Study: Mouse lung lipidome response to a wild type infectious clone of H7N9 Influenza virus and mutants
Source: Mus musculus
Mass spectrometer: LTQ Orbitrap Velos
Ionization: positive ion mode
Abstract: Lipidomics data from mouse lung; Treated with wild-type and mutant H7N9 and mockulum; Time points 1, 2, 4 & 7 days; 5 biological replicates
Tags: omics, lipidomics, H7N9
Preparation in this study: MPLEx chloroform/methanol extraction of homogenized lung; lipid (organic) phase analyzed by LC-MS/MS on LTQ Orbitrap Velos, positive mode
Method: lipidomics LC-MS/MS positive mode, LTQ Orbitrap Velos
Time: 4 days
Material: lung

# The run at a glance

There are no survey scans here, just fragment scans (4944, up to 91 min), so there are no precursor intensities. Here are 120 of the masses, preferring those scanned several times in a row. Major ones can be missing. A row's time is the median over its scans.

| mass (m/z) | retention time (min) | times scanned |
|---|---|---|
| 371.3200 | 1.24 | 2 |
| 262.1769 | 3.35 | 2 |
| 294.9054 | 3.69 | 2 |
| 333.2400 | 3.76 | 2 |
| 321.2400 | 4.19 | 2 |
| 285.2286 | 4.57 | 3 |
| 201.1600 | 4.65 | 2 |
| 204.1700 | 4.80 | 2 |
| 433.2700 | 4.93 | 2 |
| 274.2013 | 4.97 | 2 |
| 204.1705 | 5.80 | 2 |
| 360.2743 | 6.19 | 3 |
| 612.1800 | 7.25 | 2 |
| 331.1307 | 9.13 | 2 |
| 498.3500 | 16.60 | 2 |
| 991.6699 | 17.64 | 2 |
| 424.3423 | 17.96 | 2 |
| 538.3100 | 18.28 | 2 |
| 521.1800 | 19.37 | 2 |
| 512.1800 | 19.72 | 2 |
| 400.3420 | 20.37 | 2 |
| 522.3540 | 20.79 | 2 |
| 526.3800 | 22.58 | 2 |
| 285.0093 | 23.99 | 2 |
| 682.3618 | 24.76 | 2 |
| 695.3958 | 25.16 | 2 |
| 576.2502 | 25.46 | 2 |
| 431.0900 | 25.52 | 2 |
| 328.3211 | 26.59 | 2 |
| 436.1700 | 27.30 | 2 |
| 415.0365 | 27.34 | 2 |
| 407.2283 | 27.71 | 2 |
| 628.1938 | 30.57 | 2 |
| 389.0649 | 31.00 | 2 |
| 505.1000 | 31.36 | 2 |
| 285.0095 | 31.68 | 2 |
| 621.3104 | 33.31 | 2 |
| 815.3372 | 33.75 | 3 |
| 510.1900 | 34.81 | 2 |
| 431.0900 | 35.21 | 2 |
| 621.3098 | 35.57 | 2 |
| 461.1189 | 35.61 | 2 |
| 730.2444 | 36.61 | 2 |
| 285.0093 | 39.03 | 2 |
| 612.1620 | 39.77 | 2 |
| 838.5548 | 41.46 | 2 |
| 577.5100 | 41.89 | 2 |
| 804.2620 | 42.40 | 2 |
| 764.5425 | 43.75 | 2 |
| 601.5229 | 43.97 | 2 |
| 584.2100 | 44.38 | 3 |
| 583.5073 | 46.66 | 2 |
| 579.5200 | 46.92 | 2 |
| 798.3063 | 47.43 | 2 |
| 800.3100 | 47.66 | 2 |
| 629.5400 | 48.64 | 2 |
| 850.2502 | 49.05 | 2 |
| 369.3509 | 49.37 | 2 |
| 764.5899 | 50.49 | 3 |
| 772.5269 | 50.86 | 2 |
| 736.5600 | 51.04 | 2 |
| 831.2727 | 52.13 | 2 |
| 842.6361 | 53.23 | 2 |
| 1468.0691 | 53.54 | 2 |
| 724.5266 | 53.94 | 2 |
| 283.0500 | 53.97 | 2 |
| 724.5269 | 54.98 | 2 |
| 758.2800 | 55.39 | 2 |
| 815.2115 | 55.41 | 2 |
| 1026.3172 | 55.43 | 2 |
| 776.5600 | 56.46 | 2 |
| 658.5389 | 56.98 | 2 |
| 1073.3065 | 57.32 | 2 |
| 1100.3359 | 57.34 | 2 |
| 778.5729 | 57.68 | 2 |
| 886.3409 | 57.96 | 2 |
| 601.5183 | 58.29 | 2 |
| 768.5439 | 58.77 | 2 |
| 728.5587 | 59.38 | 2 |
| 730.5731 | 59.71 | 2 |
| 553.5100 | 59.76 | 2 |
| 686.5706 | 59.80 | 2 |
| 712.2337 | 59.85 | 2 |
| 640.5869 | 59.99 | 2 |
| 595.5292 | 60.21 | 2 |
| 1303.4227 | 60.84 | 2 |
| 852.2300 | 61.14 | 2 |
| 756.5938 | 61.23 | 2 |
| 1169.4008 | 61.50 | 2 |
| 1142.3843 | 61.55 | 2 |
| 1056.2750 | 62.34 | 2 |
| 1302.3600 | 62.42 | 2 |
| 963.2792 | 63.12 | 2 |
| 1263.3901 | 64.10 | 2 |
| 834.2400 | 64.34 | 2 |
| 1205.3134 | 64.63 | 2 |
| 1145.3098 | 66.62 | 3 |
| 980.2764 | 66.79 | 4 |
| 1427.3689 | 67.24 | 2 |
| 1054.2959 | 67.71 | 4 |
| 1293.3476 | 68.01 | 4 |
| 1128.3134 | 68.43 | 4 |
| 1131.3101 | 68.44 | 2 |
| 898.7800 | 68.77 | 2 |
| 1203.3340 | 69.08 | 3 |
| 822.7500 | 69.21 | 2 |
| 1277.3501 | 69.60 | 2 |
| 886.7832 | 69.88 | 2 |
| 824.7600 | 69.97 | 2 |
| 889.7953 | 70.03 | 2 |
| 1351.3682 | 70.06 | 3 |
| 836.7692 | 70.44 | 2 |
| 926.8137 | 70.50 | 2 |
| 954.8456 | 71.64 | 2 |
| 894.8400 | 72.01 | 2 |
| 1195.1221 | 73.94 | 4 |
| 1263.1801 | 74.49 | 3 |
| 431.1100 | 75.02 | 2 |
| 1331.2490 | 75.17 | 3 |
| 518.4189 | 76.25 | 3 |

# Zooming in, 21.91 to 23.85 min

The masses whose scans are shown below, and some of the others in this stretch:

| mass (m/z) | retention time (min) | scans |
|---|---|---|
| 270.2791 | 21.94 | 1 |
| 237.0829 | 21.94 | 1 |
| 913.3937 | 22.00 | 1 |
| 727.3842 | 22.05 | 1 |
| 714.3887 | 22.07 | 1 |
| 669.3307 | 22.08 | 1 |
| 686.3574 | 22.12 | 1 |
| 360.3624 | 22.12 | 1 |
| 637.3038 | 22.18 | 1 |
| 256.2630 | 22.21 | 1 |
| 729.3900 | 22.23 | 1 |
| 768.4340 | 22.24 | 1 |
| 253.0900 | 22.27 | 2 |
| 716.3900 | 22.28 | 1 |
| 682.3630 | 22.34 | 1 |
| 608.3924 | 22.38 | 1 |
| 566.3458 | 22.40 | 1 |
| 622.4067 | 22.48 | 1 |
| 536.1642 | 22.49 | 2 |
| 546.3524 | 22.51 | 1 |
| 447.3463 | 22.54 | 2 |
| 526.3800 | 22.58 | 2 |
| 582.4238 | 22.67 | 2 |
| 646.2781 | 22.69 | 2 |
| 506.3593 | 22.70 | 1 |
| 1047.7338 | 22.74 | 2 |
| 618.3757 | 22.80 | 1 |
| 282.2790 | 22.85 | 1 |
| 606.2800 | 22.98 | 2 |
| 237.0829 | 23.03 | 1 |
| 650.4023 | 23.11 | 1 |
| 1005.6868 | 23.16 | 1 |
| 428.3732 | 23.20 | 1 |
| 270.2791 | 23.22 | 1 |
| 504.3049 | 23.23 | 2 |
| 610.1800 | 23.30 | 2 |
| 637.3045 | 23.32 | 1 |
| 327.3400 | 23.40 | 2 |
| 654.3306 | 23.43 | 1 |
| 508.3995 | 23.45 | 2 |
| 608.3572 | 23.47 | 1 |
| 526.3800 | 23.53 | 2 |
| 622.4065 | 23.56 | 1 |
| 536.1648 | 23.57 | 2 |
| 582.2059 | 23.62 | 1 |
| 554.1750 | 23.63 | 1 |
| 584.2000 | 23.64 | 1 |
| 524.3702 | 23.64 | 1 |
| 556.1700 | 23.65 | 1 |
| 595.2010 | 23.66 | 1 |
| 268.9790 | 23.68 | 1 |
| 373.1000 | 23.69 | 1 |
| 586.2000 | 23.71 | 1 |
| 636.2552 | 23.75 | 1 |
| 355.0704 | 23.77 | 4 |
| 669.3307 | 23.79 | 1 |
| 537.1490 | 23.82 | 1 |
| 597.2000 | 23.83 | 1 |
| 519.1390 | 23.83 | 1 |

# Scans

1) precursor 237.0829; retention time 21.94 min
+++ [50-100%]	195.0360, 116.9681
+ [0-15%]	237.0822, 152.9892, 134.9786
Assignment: Reads as inorganic or metal-containing ion. Estimated probability 0.93.

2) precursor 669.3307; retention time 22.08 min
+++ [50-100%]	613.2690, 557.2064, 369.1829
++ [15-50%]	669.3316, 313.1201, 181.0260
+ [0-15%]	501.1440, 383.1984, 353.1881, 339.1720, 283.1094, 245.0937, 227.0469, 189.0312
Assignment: Losses from the precursor: C4H8 to 613.2690. Formula candidates: C41H46N2NaO5+ 0.12.

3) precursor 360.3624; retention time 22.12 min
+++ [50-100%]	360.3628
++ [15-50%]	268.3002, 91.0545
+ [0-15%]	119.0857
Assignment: Cetalkonium, CCCCCCCCCCCCCCCC[N+](C)(C)Cc1ccccc1 or a close isomer (C25H46N, [M]+). Estimated probability 0.95. Class: Benzene and substituted derivatives.
Structure candidates for C25H46N [M]+, most likely first:
Cetalkonium, CCCCCCCCCCCCCCCC[N+](C)(C)Cc1ccccc1 (0.48)
something else (0.52)
Fragment ions:
91.0545 = C7H7+
119.0857 = C9H11+
268.3002 = C18H38N+ loss of C7H8
360.3628 = C25H46N+ precursor

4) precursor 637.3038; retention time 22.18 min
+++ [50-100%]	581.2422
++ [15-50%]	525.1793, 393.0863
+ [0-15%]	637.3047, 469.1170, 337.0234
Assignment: [M+H]+ of C33H50O8P2; best candidate, uncertain: CC(C)(C)c1ccc(OP2(=O)OCC3(CO2)COP(=O)(Oc2ccc(C(C)(C)C)cc2C(C)(C)C)OC3)c(C(C)(C)C)c1. A better scan would help confirm this. Estimated probability 0.58.
Structure candidates for C33H50O8P2 [M+H]+, most likely first:
CC(C)(C)c1ccc(OP2(=O)OCC3(CO2)COP(=O)(Oc2ccc(C(C)(C)C)cc2C(C)(C)C)OC3)c(C(C)(C)C)c1 (0.58)
something else (0.42)
Fragment ions:
337.0234 = C11H15O8P2+
393.0863 = C15H23O8P2+
469.1170 = C21H27O8P2+
525.1793 = C25H35O8P2+
581.2422 = C29H43O8P2+ loss of C4H8
637.3047 = C33H51O8P2+ precursor

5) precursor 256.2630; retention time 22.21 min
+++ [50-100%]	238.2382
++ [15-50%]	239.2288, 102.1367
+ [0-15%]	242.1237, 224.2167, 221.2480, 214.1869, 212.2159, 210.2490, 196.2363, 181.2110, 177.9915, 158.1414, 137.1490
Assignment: Tentative composition C16H34NO+. Some main peaks are unassigned, so the spectrum may be mixed.

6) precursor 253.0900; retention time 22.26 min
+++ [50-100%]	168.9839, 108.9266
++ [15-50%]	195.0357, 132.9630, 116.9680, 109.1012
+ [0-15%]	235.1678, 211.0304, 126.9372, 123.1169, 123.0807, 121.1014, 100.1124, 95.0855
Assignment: Fragments with one fitting formula: 123.1169 C9H15+, 123.0807 C8H11O+, 121.1014 C9H13+, 109.1012 C8H13+, 95.0855 C7H11+.

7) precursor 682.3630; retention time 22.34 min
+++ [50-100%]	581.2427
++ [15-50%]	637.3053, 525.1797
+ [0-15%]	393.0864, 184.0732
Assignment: Losses from the precursor: C2H7N to 637.3053. Formula candidates: C31H56NO15+ 0.68. Assuming C31H56NO15+: assigned ions: 637.3053 C29H49O15+, 581.2427 C25H41O15+, 525.1797 C21H33O15+, 393.0864 C11H21O15+.

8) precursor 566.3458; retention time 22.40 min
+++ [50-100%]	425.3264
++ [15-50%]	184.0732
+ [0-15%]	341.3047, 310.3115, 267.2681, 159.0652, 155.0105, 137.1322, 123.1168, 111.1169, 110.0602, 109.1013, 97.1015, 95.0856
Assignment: Ion formula C27H53NO9P+; adduct and structure open. Estimated probability 1.00.
Fragment ions:
95.0856 = C7H11+
97.1015 = C7H13+
109.1013 = C8H13+
110.0602 = C6H8NO+
111.1169 = C8H15+
123.1168 = C9H15+
137.1322 = C10H17+
159.0652 = C7H11O4+
184.0732 = C5H15NO4P+
267.2681 = C18H35O+
310.3115 = C20H40NO+
341.3047 = C21H41O3+
425.3264 = C25H45O5+

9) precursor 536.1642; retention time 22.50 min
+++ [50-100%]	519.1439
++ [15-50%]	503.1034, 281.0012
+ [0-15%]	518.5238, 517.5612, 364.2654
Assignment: Reads as siloxane background ion. A better scan would help confirm this. Estimated probability 0.93.

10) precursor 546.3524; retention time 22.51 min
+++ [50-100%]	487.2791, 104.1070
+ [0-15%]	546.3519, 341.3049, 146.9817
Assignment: C26H54NO7P, seen as [M+Na]+: LPC 18:0.
Fragment ions:
104.1070 = C5H14NO+
146.9817 = C2H5NaO4P+
341.3049 = C21H41O3+
487.2791 = C23H45NaO7P+ loss of C3H9N
546.3519 = C26H54NNaO7P+ precursor

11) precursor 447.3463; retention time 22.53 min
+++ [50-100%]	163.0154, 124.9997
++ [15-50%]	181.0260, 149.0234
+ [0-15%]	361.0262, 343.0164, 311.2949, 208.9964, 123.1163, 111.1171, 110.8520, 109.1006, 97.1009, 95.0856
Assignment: Tentative composition C28H47O4+. A better scan would help confirm this. Some main peaks are unassigned, so the spectrum may be mixed.

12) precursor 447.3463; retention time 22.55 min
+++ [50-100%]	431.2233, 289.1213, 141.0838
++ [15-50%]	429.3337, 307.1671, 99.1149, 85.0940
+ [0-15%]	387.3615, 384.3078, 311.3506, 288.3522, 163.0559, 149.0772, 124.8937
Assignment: Tentative composition C28H47O4+. A better scan would help confirm this. Some main peaks are unassigned, so the spectrum may be mixed.

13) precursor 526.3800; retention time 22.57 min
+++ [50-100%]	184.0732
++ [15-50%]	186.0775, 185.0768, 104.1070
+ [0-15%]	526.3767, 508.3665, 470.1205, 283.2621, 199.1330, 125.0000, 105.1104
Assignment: Tentative composition C26H55NO7P+. The selected precursor is its M+2 isotope peak. Estimated probability 0.66.

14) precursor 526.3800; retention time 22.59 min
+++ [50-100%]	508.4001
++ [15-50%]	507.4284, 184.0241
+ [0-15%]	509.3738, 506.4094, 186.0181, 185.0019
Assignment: Tentative composition C26H55NO7P+. The selected precursor is its M+2 isotope peak.

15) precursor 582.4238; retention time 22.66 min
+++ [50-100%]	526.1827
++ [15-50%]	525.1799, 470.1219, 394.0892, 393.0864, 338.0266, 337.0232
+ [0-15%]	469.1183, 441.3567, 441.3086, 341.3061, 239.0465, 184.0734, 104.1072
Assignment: Fragments with one fitting formula: 104.1072 C5H14NO+.

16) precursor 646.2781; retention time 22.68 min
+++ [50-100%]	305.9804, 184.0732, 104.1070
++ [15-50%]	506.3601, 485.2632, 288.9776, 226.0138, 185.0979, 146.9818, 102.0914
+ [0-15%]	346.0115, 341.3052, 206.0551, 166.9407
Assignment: Fragments with one fitting formula: 104.1070 C5H14NO+, 102.0914 C5H12NO+. Possible markers: 104.1070 (choline).

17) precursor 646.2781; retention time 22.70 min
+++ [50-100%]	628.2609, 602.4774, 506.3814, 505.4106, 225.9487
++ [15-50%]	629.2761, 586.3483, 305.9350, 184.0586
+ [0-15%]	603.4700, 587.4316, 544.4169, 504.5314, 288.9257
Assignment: Tentative composition C32H44N3O9S+. Some main peaks are unassigned, so the spectrum may be mixed.

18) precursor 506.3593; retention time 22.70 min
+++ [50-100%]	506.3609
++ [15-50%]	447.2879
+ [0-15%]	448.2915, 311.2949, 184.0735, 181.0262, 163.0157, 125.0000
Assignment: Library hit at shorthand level: LPC O-18:2 | C26H52NO6P | [M+H]+. Double-bond position and branching are not determined.
Fragment ions:
125.0000 = C2H6O4P+
163.0157 = C5H8O4P+
181.0262 = C5H10O5P+
184.0735 = C5H15NO4P+
447.2879 = C23H44O6P+ loss of C3H9N
506.3609 = C26H53NO6P+ precursor

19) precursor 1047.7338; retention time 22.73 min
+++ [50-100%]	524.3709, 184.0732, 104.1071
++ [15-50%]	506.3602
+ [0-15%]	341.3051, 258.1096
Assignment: Ion formula C52H109N2O14P2+; adduct and structure open. Estimated probability 0.99. Class: Glycerophospholipids.
Fragment ions:
104.1071 = C5H14NO+
184.0732 = C5H15NO4P+
506.3602 = C26H53NO6P+

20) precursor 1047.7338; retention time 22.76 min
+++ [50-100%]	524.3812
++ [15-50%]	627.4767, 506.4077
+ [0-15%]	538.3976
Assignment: Ion formula C52H109N2O14P2+; adduct and structure open. A better scan would help confirm this. Some main peaks are unassigned, so the spectrum may be mixed.

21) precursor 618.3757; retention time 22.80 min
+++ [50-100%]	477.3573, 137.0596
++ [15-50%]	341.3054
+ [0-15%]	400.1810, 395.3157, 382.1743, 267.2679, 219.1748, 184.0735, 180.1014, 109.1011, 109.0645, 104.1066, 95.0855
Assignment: Ion formula C31H57NO9P+; adduct and structure open. Estimated probability 0.96. Class: Glycerophospholipids.
Fragment ions:
95.0855 = C7H11+
109.0645 = C7H9O+
109.1011 = C8H13+
137.0596 = C8H9O2+
180.1014 = C10H14NO2+
184.0735 = C5H15NO4P+
219.1748 = C15H23O+
267.2679 = C18H35O+
341.3054 = C21H41O3+
395.3157 = C24H43O4+
477.3573 = C29H49O5+

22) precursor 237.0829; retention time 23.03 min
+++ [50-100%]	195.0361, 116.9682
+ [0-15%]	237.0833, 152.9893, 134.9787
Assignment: Reads as inorganic or metal-containing ion. Estimated probability 0.93.

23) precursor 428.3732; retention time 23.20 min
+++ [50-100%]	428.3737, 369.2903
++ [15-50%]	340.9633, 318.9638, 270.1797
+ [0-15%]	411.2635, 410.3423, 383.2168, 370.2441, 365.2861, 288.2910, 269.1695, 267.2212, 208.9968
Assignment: Tentative composition C25H50NO4+. A better scan would help confirm this.

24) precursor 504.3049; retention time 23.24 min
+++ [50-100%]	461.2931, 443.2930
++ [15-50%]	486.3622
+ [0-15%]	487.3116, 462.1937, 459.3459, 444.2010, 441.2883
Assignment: Ion formula C23H48NNaO7P+; adduct and structure open. A better scan would help confirm this.

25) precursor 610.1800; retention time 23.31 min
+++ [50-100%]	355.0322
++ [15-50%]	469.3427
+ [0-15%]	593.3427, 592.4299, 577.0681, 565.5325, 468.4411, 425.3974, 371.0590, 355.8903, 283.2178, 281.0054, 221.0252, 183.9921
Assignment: Reads as siloxane background ion. A better scan would help confirm this. Estimated probability 0.93.

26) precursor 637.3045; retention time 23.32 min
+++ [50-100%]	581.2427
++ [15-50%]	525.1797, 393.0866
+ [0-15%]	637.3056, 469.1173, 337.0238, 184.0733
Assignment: Losses from the precursor: C4H8 to 581.2427. Formula candidates: C27H50NaO15+ 0.43.

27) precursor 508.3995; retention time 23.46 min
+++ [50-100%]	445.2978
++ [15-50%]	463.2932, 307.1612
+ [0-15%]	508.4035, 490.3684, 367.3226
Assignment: Tentative composition C30H54NO5+. A better scan would help confirm this. Some main peaks are unassigned, so the spectrum may be mixed.

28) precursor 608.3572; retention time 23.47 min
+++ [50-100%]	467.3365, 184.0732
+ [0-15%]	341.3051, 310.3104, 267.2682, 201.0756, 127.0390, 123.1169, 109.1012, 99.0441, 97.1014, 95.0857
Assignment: Tentative composition C29H55NO10P+. Estimated probability 0.53.
Fragment ions:
95.0857 = C7H11+
99.0441 = C5H7O2+
127.0390 = C6H7O3+
184.0732 = C5H15NO4P+
201.0756 = C9H13O5+
267.2682 = C18H35O+
341.3051 = C21H41O3+
467.3365 = C27H47O6+

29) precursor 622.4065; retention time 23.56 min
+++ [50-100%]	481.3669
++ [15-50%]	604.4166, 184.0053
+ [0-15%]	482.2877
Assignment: Tentative composition C31H61NO9P+. Estimated probability 0.56.
Fragment ions:
481.3669 = C25H54O6P+

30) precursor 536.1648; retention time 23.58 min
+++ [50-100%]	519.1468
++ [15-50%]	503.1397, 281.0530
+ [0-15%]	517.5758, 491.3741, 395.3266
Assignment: Reads as siloxane background ion. A better scan would help confirm this. Estimated probability 0.93.

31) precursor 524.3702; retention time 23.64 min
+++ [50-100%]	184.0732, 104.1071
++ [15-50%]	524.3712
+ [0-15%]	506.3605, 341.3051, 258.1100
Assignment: [M+H]+ of LPC 18:0, C26H54NO7P (rule-based lipid annotation).
Fragment ions:
104.1071 = C5H14NO+
184.0732 = C5H15NO4P+
506.3605 = C26H53NO6P+ loss of H2O
524.3712 = C26H55NO7P+ precursor

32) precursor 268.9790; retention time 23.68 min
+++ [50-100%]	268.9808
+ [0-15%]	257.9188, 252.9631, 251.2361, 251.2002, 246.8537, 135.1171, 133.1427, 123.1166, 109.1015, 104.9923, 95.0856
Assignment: Unassigned.

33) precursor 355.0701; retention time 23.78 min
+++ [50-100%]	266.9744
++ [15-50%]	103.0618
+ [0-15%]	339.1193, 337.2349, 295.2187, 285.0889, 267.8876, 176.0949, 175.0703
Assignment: Reads as siloxane background ion. A better scan would help confirm this. Estimated probability 0.93.

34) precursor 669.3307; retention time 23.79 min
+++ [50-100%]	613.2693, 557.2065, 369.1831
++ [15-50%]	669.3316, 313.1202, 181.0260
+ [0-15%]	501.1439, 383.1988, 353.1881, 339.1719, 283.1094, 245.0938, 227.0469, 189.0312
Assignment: Losses from the precursor: C4H8 to 613.2693. Formula candidates: C41H46N2NaO5+ 0.16.

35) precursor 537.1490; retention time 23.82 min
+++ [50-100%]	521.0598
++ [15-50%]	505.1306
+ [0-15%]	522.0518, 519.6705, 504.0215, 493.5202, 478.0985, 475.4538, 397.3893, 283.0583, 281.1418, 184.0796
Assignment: Reads as siloxane background ion. A better scan would help confirm this. Estimated probability 0.93.

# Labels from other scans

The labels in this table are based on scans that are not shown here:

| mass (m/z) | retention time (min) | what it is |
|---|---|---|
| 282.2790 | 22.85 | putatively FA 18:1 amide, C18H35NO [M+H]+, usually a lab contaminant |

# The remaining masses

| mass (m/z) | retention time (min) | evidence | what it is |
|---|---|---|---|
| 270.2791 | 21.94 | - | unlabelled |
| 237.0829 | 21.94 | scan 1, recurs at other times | probably an inorganic or metal-containing ion (perhaps background, or a peak's tail) |
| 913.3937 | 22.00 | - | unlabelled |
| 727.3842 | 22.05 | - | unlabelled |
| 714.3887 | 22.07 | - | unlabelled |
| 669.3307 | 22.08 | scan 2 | unlabelled |
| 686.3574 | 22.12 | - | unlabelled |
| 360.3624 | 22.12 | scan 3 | Cetalkonium or an isomer, C25H46N [M]+, usually a lab contaminant |
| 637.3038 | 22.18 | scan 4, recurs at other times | tentatively CC(C)(C)c1ccc(OP2(=O)OCC3(CO2)COP(=O)(Oc2ccc(C(C)(C)C)cc2C(C)(C)C)OC3)c(C(C)(C)C)c1, C33H50O8P2 [M+H]+, usually a lab contaminant (perhaps background, or a peak's tail) |
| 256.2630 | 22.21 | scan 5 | tentatively C16H34NO+ (the spectrum may be mixed) |
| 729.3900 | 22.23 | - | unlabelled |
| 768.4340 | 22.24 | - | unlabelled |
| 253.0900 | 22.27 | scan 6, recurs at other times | unlabelled (perhaps background, or a peak's tail) |
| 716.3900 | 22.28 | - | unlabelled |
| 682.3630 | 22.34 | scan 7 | unlabelled |
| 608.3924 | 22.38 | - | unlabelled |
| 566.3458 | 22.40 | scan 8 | C27H53NO9P+ |
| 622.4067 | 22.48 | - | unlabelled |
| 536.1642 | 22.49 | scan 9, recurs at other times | probably a siloxane background ion (perhaps background, or a peak's tail) |
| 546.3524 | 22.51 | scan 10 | putatively LPC 18:0, C26H54NO7P [M+Na]+ |
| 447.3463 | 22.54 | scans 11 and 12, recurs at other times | tentatively C28H47O4+ (the spectrum may be mixed) (perhaps background, or a peak's tail) |
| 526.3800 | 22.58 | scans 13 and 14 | perhaps an isotope peak of C26H55NO7P+ |
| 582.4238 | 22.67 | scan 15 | unlabelled |
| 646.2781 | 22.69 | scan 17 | tentatively C32H44N3O9S+ (the spectrum may be mixed) |
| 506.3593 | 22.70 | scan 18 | putatively LPC O-18:2, C26H52NO6P [M+H]+ |
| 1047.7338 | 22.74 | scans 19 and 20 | C52H109N2O14P2+ |
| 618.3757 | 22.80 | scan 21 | C31H57NO9P+ |
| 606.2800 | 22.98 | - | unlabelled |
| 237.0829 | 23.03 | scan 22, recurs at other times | probably an inorganic or metal-containing ion (perhaps background, or a peak's tail) |
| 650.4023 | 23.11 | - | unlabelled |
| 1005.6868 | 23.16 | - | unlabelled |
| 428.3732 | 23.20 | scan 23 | tentatively C25H50NO4+ |
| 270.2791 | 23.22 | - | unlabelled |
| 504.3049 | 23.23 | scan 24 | probably C23H48NNaO7P+ |
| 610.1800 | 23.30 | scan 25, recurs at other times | probably a siloxane background ion (perhaps background, or a peak's tail) |
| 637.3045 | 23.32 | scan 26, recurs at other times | unlabelled (perhaps background, or a peak's tail) |
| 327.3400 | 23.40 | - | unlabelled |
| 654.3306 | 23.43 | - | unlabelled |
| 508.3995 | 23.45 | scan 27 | tentatively C30H54NO5+ (the spectrum may be mixed) |
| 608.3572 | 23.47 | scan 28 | tentatively C29H55NO10P+ |
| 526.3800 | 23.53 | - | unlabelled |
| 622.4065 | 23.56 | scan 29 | tentatively C31H61NO9P+ |
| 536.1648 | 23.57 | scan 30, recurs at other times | probably a siloxane background ion (perhaps background, or a peak's tail) |
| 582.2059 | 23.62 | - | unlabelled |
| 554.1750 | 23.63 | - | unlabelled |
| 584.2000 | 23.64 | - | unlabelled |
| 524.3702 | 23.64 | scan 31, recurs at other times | LPC 18:0, C26H54NO7P [M+H]+ (perhaps background, or a peak's tail) |
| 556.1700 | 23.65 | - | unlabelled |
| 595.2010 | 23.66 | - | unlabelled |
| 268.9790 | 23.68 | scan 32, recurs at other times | unlabelled (perhaps background, or a peak's tail) |
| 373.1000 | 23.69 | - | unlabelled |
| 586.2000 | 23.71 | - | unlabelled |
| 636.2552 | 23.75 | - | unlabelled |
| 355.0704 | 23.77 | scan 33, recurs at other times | probably a siloxane background ion (perhaps background, or a peak's tail) |
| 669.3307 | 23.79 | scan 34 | unlabelled |
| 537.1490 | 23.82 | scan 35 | probably a siloxane background ion |
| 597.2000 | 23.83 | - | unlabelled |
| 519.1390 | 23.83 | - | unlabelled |